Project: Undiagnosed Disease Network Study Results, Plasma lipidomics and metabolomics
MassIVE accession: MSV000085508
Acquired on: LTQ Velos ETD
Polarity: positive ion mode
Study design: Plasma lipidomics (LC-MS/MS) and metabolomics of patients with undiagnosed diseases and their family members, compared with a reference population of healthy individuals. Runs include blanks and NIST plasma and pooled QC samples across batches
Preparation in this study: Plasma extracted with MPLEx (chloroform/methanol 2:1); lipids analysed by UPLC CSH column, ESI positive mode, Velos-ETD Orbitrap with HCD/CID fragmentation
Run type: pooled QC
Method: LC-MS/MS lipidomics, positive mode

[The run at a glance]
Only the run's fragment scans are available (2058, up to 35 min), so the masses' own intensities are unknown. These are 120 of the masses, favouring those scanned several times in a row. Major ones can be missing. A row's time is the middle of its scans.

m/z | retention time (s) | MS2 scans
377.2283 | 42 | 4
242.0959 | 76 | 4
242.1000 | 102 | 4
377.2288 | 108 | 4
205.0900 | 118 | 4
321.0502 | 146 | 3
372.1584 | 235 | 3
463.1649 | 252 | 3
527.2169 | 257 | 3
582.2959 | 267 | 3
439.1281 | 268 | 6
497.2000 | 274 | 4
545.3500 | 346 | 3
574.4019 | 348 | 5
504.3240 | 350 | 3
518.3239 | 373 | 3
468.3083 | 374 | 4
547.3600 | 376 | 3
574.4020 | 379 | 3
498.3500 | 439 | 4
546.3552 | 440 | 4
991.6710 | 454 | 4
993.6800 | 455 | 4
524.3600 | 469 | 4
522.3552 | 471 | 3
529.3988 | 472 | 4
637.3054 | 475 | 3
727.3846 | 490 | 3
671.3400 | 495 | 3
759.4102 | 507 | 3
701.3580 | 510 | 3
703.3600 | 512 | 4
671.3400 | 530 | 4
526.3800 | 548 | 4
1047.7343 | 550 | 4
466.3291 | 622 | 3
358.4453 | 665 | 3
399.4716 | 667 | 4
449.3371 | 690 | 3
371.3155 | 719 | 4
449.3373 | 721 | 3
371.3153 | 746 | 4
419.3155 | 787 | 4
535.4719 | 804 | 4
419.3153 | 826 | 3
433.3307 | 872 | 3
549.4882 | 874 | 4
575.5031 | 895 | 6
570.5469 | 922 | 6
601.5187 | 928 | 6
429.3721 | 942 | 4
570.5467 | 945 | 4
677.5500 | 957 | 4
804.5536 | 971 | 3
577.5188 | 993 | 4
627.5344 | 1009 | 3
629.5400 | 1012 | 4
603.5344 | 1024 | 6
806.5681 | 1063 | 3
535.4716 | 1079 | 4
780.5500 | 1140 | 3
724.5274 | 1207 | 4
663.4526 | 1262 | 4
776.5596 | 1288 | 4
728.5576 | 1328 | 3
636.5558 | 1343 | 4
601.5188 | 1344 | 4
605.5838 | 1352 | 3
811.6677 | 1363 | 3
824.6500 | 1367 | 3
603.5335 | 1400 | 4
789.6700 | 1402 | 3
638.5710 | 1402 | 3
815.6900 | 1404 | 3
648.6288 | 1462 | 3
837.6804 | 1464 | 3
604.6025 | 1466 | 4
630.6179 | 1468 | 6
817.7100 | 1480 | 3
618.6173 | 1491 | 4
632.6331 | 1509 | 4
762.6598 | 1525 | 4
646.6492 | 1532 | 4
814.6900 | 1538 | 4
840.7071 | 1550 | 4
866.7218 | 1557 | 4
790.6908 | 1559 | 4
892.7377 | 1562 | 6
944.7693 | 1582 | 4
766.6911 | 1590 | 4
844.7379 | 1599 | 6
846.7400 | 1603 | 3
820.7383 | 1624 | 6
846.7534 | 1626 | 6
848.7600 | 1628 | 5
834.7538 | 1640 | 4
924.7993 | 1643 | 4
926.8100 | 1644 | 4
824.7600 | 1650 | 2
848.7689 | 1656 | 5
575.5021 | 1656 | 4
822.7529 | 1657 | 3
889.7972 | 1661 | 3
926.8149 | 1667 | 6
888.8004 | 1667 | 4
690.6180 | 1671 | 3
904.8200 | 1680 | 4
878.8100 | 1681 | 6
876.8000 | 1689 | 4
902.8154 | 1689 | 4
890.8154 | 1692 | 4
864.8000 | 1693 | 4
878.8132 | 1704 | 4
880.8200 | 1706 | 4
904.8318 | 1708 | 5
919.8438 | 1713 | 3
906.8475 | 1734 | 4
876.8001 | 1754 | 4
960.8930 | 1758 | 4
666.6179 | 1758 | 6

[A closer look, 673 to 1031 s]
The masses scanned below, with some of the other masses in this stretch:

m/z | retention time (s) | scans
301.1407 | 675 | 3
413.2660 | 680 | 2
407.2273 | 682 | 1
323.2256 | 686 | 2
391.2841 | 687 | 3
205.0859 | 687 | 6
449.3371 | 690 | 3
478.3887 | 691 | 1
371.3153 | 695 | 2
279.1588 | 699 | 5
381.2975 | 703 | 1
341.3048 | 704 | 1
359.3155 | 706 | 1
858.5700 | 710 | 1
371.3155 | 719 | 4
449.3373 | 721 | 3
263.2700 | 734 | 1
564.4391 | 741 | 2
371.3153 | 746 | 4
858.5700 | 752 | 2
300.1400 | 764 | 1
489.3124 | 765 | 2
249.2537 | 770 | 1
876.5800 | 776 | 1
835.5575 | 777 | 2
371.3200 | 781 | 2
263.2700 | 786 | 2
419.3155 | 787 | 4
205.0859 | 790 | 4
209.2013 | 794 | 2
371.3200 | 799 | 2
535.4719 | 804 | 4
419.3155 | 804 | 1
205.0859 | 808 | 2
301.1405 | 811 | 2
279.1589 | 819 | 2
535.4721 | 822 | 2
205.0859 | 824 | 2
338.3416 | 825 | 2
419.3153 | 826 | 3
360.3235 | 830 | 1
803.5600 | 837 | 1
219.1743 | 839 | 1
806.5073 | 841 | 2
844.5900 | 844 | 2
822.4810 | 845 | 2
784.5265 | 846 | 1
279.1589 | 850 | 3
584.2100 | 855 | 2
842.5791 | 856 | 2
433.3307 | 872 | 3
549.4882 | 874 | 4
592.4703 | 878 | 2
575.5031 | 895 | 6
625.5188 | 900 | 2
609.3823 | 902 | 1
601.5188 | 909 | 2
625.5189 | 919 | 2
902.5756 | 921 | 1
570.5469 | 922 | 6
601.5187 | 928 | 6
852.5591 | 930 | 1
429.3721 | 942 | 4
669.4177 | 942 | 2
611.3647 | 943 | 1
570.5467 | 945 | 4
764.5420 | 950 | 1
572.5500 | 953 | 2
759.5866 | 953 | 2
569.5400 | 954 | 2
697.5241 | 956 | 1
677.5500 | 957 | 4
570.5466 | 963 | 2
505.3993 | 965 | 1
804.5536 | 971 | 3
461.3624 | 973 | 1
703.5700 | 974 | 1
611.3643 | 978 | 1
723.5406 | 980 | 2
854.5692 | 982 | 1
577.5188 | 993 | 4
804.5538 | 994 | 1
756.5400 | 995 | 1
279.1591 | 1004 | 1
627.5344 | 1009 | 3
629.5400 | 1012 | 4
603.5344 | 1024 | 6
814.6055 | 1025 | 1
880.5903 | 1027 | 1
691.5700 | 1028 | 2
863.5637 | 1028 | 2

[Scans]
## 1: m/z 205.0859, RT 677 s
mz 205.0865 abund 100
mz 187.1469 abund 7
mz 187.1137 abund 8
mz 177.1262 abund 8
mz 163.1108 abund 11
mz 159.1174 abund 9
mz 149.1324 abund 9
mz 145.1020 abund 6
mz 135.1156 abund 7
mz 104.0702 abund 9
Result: Best ion formula, uncertain: C12H13O3+. This scan alone may not settle the call.

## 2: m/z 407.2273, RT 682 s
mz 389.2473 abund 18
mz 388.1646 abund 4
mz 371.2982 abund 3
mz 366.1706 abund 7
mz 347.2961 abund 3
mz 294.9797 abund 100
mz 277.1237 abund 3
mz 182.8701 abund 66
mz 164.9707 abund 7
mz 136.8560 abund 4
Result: Best ion formula, uncertain: C20H39O4S2+. This scan alone may not settle the call. Some main peaks are unassigned, so the spectrum may be mixed.

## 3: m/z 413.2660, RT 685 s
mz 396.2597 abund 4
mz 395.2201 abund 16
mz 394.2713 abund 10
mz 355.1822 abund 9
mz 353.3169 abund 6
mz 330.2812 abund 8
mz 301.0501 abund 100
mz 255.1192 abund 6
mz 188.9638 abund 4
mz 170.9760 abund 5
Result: Best ion formula, uncertain: C24H38NaO4+. This scan alone may not settle the call. Some main peaks are unassigned, so the spectrum may be mixed.

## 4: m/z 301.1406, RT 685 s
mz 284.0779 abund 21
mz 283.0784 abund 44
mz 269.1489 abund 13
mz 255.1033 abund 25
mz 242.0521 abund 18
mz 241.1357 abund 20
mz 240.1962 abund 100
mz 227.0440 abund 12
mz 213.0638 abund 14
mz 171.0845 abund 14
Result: Composition C16H22NaO4+; not identified further. Another ion of the same compound would help confirm this. Some main peaks are unassigned, so the spectrum may be mixed.

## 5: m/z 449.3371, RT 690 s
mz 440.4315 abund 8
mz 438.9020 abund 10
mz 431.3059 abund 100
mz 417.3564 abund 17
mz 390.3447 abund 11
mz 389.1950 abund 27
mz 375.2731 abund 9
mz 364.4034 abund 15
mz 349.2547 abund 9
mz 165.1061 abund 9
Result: Best ion formula, uncertain: C26H45N2O4+. This scan alone may not settle the call.

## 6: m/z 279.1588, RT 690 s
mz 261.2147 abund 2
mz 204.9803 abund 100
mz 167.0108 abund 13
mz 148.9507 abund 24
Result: Best ion formula, uncertain: C16H23O4+. Some main peaks are unassigned, so the spectrum may be mixed.

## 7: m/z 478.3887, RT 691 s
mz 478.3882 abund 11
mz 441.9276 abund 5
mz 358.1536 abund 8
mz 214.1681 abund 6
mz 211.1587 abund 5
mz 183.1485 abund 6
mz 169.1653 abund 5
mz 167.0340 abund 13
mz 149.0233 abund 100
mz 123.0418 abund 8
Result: Best ion formula, uncertain: C29H52NO4+. This scan alone may not settle the call. Confidence 0.85.
Fragment ions: m/z 149.0233 C8H5O3+; m/z 167.0340 C8H7O4+; m/z 478.3882 C29H52NO4+ precursor

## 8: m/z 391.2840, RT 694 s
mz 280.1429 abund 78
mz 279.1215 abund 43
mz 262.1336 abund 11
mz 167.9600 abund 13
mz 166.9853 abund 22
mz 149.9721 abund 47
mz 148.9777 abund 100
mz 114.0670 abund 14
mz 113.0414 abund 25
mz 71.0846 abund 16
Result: Best ion formula, uncertain: C24H39O4+. This scan alone may not settle the call. Some main peaks are unassigned, so the spectrum may be mixed.

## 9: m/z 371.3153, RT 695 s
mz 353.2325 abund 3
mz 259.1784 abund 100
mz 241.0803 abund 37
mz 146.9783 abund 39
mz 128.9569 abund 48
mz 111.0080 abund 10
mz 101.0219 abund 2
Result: Composition C22H43O4+; not identified further. This scan alone may not settle the call. Some main peaks are unassigned, so the spectrum may be mixed.

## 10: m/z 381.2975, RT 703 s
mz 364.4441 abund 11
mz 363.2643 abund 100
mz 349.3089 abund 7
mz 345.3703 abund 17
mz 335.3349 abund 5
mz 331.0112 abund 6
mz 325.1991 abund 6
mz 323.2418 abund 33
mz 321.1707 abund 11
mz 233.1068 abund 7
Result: Best ion formula, uncertain: C21H42NaO4+. Another ion of the same compound would help confirm this. Some main peaks are unassigned, so the spectrum may be mixed.

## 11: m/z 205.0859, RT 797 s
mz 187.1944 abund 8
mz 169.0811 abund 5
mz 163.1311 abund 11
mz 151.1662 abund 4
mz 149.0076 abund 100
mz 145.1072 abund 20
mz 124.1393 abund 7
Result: Best ion formula, uncertain: C12H13O3+. This scan alone may not settle the call. Some main peaks are unassigned, so the spectrum may be mixed.

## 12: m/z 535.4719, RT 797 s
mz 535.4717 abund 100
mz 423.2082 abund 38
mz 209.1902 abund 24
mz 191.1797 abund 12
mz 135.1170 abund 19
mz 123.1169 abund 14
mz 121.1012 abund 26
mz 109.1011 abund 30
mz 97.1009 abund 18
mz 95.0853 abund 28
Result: Composition C34H63O4+; not identified further. Confidence 0.95. Class: Glycerolipids.
Fragment ions: m/z 95.0853 C7H11+; m/z 97.1009 C7H13+; m/z 109.1011 C8H13+; m/z 121.1012 C9H13+; m/z 123.1169 C9H15+; m/z 135.1170 C10H15+; m/z 191.1797 C14H23+; m/z 209.1902 C14H25O+; m/z 535.4717 C34H63O4+ precursor

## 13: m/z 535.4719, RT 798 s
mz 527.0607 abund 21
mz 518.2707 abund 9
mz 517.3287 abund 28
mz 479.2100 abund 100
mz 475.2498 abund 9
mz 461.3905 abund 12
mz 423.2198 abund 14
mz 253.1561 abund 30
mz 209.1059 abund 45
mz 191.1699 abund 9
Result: Composition C34H63O4+; not identified further. This scan alone may not settle the call. Some main peaks are unassigned, so the spectrum may be mixed.

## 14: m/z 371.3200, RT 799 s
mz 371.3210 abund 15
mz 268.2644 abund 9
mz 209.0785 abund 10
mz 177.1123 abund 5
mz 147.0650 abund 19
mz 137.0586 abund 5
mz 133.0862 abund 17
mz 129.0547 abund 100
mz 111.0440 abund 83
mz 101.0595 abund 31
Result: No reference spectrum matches. Formula: undetermined. Fragments with one fitting formula: 133.0862 C6H13O3+, 129.0547 C6H9O3+, 111.0440 C6H7O2+, 101.0595 C5H9O2+. Possible markers: 133.0862 (polyethylene glycol unit).

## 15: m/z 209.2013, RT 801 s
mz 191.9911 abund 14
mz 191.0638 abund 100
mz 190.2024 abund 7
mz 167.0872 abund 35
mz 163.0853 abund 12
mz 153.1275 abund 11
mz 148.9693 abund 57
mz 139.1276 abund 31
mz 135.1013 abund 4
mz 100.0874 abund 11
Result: Composition C13H25N2+; not identified further. This scan alone may not settle the call. Some main peaks are unassigned, so the spectrum may be mixed.

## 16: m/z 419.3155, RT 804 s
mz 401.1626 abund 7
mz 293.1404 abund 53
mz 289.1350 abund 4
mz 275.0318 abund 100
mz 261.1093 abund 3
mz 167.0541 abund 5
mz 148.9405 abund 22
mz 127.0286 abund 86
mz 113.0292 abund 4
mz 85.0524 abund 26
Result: Best ion formula, uncertain: C26H43O4+. This scan alone may not settle the call. Some main peaks are unassigned, so the spectrum may be mixed.

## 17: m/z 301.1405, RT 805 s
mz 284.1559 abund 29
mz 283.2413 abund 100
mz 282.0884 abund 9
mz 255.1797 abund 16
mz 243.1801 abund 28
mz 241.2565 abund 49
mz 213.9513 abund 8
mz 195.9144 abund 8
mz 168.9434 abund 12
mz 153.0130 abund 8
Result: Composition C16H22NaO4+; not identified further. Another ion of the same compound would help confirm this. Some main peaks are unassigned, so the spectrum may be mixed.

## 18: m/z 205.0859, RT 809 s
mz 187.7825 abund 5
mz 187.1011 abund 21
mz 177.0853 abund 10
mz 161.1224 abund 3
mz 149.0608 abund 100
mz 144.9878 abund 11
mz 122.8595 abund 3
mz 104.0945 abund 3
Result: Best ion formula, uncertain: C12H13O3+. This scan alone may not settle the call.

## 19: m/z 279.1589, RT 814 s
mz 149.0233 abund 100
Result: Tentatively Dibutyl phthalate, CCCCOC(=O)c1ccccc1C(=O)OCCCC or a related isomer (C16H22O4, [M+H]+). Confidence 0.52. Class: Benzene and substituted derivatives.
Fragment ions: m/z 149.0233 C8H5O3+

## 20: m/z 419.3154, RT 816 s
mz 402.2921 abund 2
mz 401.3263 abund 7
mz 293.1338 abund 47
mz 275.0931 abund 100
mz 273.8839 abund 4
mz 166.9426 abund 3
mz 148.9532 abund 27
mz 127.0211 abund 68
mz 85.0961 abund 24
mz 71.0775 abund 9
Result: Composition C26H43O4+; not identified further. This scan alone may not settle the call. Some main peaks are unassigned, so the spectrum may be mixed.

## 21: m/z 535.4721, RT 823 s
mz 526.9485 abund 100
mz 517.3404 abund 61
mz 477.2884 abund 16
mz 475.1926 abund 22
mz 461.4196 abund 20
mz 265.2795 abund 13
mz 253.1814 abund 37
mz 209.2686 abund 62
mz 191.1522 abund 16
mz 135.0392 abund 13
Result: Composition C34H63O4+; not identified further. This scan alone may not settle the call. Some main peaks are unassigned, so the spectrum may be mixed.

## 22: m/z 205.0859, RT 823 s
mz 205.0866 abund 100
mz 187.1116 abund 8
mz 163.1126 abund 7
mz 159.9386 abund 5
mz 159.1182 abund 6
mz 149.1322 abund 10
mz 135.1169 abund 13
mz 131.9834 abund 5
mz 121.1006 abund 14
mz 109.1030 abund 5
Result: Best ion formula, uncertain: C12H13O3+. This scan alone may not settle the call.

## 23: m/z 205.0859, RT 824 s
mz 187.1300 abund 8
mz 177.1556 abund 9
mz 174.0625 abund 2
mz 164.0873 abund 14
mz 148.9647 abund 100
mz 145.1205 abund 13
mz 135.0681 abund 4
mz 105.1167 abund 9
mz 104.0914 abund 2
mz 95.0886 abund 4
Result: Best ion formula, uncertain: C12H13O3+. This scan alone may not settle the call. Some main peaks are unassigned, so the spectrum may be mixed.

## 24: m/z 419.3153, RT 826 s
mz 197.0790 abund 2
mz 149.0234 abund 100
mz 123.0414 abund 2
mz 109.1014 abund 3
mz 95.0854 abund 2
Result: Tentatively Diisononyl phthalate, CC(C)CCCCCCOC(=O)c1ccccc1C(=O)OCCCCCCC(C)C or a related isomer (C26H42O4, [M+H]+). Confidence 0.62.
Fragment ions: m/z 149.0234 C8H5O3+

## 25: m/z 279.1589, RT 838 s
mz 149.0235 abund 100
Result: Tentatively Dibutyl phthalate, CCCCOC(=O)c1ccccc1C(=O)OCCCC or a related isomer (C16H22O4, [M+H]+). Confidence 0.52. Class: Benzene and substituted derivatives.
Fragment ions: m/z 149.0235 C8H5O3+

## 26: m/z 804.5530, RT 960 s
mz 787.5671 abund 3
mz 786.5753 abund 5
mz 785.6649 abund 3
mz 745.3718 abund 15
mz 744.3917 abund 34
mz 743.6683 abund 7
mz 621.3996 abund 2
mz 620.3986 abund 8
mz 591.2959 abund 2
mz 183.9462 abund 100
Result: Best ion formula, uncertain: C46H79NO8P+. This scan alone may not settle the call. Some main peaks are unassigned, so the spectrum may be mixed.

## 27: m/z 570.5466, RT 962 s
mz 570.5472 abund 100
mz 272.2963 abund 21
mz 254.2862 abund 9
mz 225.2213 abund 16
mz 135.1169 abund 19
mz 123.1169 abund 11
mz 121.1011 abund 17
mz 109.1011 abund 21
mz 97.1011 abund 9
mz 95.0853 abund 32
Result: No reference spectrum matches. Formula: undetermined. Fragments with one fitting formula: 135.1169 C10H15+, 123.1169 C9H15+, 121.1011 C9H13+, 109.1011 C8H13+, 97.1011 C7H13+, 95.0853 C7H11+.

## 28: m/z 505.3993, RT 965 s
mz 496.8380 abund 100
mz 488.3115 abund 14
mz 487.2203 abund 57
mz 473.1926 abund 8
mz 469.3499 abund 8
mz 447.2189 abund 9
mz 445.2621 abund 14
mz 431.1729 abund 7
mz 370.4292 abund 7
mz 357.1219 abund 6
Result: Best ion formula, uncertain: C30H53N2O4+. This scan alone may not settle the call. Some main peaks are unassigned, so the spectrum may be mixed.

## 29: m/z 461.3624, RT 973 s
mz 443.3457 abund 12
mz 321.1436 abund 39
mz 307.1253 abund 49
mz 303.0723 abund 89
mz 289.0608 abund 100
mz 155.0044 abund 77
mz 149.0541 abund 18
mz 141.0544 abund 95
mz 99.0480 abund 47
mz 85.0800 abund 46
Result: Best ion formula, uncertain: C29H49O4+. This scan alone may not settle the call. Some main peaks are unassigned, so the spectrum may be mixed.

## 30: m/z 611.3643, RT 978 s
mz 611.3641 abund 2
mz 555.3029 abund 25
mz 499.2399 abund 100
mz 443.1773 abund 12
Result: Best ion formula, uncertain: C40H52O3P+. Confidence 0.66. Class: Benzene and substituted derivatives.
Fragment ions: m/z 443.1773 C28H28O3P+; m/z 499.2399 C32H36O3P+; m/z 555.3029 C36H44O3P+; m/z 611.3641 C40H52O3P+ precursor
Ranked candidates for C40H51O3P [M+H]+: CC(C)(C)c1ccc(OP(Oc2ccc(-c3ccccc3)cc2)Oc2ccc(C(C)(C)C)cc2C(C)(C)C)c(C(C)(C)C)c1 (in silico), p=10%; not listed, p=90%

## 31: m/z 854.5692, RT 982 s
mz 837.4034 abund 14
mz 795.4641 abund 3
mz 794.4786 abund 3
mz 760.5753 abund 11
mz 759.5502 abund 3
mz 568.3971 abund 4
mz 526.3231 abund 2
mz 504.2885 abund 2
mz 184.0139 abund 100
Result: Best ion formula, uncertain: C50H81NO8P+. Confidence 0.62.

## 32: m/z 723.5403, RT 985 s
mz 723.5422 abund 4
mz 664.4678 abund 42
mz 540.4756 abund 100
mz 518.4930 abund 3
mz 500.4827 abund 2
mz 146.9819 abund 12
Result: Tentatively the lipid SM 34:2;O2 (C39H77N2O6P, [M+Na]+). Confidence 0.55.
Fragment ions: m/z 146.9819 C2H5NaO4P+; m/z 664.4678 C36H68NNaO6P+; m/z 723.5422 C39H77N2NaO6P+ precursor

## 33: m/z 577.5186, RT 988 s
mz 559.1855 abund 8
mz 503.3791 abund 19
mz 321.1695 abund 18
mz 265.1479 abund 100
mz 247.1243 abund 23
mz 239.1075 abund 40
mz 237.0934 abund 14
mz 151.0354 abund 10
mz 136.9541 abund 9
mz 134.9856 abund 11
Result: Composition C37H69O4+; not identified further. This scan alone may not settle the call. Some main peaks are unassigned, so the spectrum may be mixed.

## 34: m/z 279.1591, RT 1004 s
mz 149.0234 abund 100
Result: Tentatively Dibutyl phthalate, CCCCOC(=O)c1ccccc1C(=O)OCCCC or a related isomer (C16H22O4, [M+H]+). Confidence 0.52. Class: Benzene and substituted derivatives.
Fragment ions: m/z 149.0234 C8H5O3+

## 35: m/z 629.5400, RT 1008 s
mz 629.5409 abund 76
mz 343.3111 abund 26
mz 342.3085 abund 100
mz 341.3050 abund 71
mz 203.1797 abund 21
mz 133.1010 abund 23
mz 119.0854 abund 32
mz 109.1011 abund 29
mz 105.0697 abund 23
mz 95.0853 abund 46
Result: Best ion formula, uncertain: C41H71O4+. What was isolated is the M+2 isotope of that ion. Confidence 0.77.

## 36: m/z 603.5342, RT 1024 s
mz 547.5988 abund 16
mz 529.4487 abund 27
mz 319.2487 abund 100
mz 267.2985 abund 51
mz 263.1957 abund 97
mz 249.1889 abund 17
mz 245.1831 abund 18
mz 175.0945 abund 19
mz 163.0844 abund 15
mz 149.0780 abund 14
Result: Best ion formula, uncertain: C39H71O4+. This scan alone may not settle the call. Some main peaks are unassigned, so the spectrum may be mixed.

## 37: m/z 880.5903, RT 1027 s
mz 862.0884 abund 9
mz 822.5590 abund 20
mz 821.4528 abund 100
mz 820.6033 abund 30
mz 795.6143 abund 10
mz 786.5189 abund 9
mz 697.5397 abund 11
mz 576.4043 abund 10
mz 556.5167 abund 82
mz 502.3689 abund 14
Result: Best ion formula, uncertain: C45H87NO13P+. This scan alone may not settle the call.

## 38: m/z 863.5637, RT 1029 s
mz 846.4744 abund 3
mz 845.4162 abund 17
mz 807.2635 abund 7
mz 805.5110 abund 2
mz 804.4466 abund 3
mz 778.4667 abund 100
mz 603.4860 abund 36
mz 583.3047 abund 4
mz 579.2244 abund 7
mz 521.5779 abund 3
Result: Best ion formula, uncertain: C45H84O13P+. This scan alone may not settle the call.

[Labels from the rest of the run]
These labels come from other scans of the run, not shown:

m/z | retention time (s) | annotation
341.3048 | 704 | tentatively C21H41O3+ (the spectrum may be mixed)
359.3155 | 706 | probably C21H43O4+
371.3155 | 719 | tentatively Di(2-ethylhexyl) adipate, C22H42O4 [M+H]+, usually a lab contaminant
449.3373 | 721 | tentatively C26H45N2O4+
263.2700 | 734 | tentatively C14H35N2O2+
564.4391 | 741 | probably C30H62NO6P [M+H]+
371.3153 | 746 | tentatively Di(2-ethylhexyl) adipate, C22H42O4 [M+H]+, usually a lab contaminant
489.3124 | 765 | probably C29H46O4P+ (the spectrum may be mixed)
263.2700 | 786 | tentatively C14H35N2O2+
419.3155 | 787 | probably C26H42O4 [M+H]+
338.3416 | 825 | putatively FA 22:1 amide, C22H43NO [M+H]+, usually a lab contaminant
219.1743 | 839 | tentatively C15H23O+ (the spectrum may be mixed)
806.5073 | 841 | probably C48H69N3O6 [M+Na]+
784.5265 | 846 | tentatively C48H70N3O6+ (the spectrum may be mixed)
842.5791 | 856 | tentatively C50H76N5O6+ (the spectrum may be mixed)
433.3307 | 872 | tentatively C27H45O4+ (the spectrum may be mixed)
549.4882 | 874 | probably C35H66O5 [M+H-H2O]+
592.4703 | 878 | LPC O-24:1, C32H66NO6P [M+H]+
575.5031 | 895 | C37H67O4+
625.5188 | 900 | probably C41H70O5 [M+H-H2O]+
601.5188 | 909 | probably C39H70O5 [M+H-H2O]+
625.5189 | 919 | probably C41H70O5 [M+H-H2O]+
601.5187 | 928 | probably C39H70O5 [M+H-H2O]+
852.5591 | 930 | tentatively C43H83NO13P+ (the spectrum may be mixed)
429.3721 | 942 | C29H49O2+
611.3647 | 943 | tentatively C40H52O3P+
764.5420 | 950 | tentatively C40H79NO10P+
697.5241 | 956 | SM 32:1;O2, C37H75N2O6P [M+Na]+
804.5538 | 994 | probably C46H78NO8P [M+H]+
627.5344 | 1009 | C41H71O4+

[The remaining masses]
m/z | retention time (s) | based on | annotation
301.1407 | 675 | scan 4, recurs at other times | probably C16H22NaO4+ (the spectrum may be mixed) (perhaps background, or a peak's tail)
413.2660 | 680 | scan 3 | tentatively C24H38NaO4+ (the spectrum may be mixed)
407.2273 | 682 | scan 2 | tentatively C20H39O4S2+ (the spectrum may be mixed)
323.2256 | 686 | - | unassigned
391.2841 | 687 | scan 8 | tentatively C24H39O4+ (the spectrum may be mixed)
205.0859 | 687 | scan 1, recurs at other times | tentatively C12H13O3+ (perhaps background, or a peak's tail)
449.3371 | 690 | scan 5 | tentatively C26H45N2O4+
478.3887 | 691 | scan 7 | tentatively C29H52NO4+
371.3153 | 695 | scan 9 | probably C22H43O4+ (the spectrum may be mixed)
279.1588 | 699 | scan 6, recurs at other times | tentatively C16H23O4+ (the spectrum may be mixed) (perhaps background, or a peak's tail)
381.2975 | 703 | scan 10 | tentatively C21H42NaO4+ (the spectrum may be mixed)
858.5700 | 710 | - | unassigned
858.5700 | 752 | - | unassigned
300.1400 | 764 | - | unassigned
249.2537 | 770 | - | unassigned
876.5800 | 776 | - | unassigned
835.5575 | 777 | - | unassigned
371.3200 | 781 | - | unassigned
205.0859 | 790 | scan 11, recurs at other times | tentatively C12H13O3+ (the spectrum may be mixed) (perhaps background, or a peak's tail)
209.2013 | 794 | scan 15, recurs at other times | probably C13H25N2+ (the spectrum may be mixed) (perhaps background, or a peak's tail)
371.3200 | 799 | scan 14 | unassigned
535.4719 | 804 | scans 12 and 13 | C34H63O4+
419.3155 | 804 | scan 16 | tentatively C26H43O4+ (the spectrum may be mixed)
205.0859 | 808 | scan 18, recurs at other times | tentatively C12H13O3+ (perhaps background, or a peak's tail)
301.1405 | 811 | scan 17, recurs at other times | probably C16H22NaO4+ (the spectrum may be mixed) (perhaps background, or a peak's tail)
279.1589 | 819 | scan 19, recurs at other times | tentatively Dibutyl phthalate or an isomer, C16H22O4 [M+H]+, usually a lab contaminant (perhaps background, or a peak's tail)
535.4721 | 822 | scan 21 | probably C34H63O4+ (the spectrum may be mixed)
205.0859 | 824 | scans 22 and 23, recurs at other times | tentatively C12H13O3+ (perhaps background, or a peak's tail)
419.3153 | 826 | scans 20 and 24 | tentatively Diisononyl phthalate or an isomer, C26H42O4 [M+H]+, usually a lab contaminant
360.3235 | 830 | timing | probably [M+Na]+ of the molecule that gives 338.3416 (putatively FA 22:1 amide), usually a lab contaminant
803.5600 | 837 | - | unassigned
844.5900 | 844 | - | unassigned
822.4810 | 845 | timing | probably [M+K]+ of the molecule that gives 806.5073 (C48H69N3O6)
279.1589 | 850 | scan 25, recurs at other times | tentatively Dibutyl phthalate or an isomer, C16H22O4 [M+H]+, usually a lab contaminant (perhaps background, or a peak's tail)
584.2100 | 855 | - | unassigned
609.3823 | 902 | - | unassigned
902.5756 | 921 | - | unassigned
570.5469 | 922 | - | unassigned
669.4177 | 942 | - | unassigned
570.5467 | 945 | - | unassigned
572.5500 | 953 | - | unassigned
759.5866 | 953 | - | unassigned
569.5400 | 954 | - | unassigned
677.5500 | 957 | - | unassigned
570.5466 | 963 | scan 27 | unassigned
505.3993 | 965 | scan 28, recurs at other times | tentatively C30H53N2O4+ (the spectrum may be mixed) (perhaps background, or a peak's tail)
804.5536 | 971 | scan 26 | tentatively C46H79NO8P+ (the spectrum may be mixed)
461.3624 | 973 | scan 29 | tentatively C29H49O4+ (the spectrum may be mixed)
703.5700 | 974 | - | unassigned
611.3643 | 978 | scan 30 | tentatively C40H52O3P+
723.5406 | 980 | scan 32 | tentatively SM 34:2;O2, C39H77N2O6P [M+Na]+
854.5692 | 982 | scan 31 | tentatively C50H81NO8P+
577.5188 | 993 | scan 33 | probably C37H69O4+ (the spectrum may be mixed)
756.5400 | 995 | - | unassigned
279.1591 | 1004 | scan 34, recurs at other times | tentatively Dibutyl phthalate or an isomer, C16H22O4 [M+H]+, usually a lab contaminant (perhaps background, or a peak's tail)
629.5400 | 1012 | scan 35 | perhaps an isotope peak of C41H71O4+
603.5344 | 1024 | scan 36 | tentatively C39H71O4+ (the spectrum may be mixed)
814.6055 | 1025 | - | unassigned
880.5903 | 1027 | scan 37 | tentatively C45H87NO13P+
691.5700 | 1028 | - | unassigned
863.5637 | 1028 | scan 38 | tentatively C45H84O13P+

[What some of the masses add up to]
- At 825 s, 2 masses probably come from one molecule, putatively FA 22:1 amide (C22H43NO), usually a lab contaminant: 338.3416 [M+H]+ and 360.3235 [M+Na]+.
- At 841 s, 2 masses probably come from one molecule, C48H69N3O6: 806.5073 [M+Na]+ and 822.4810 [M+K]+.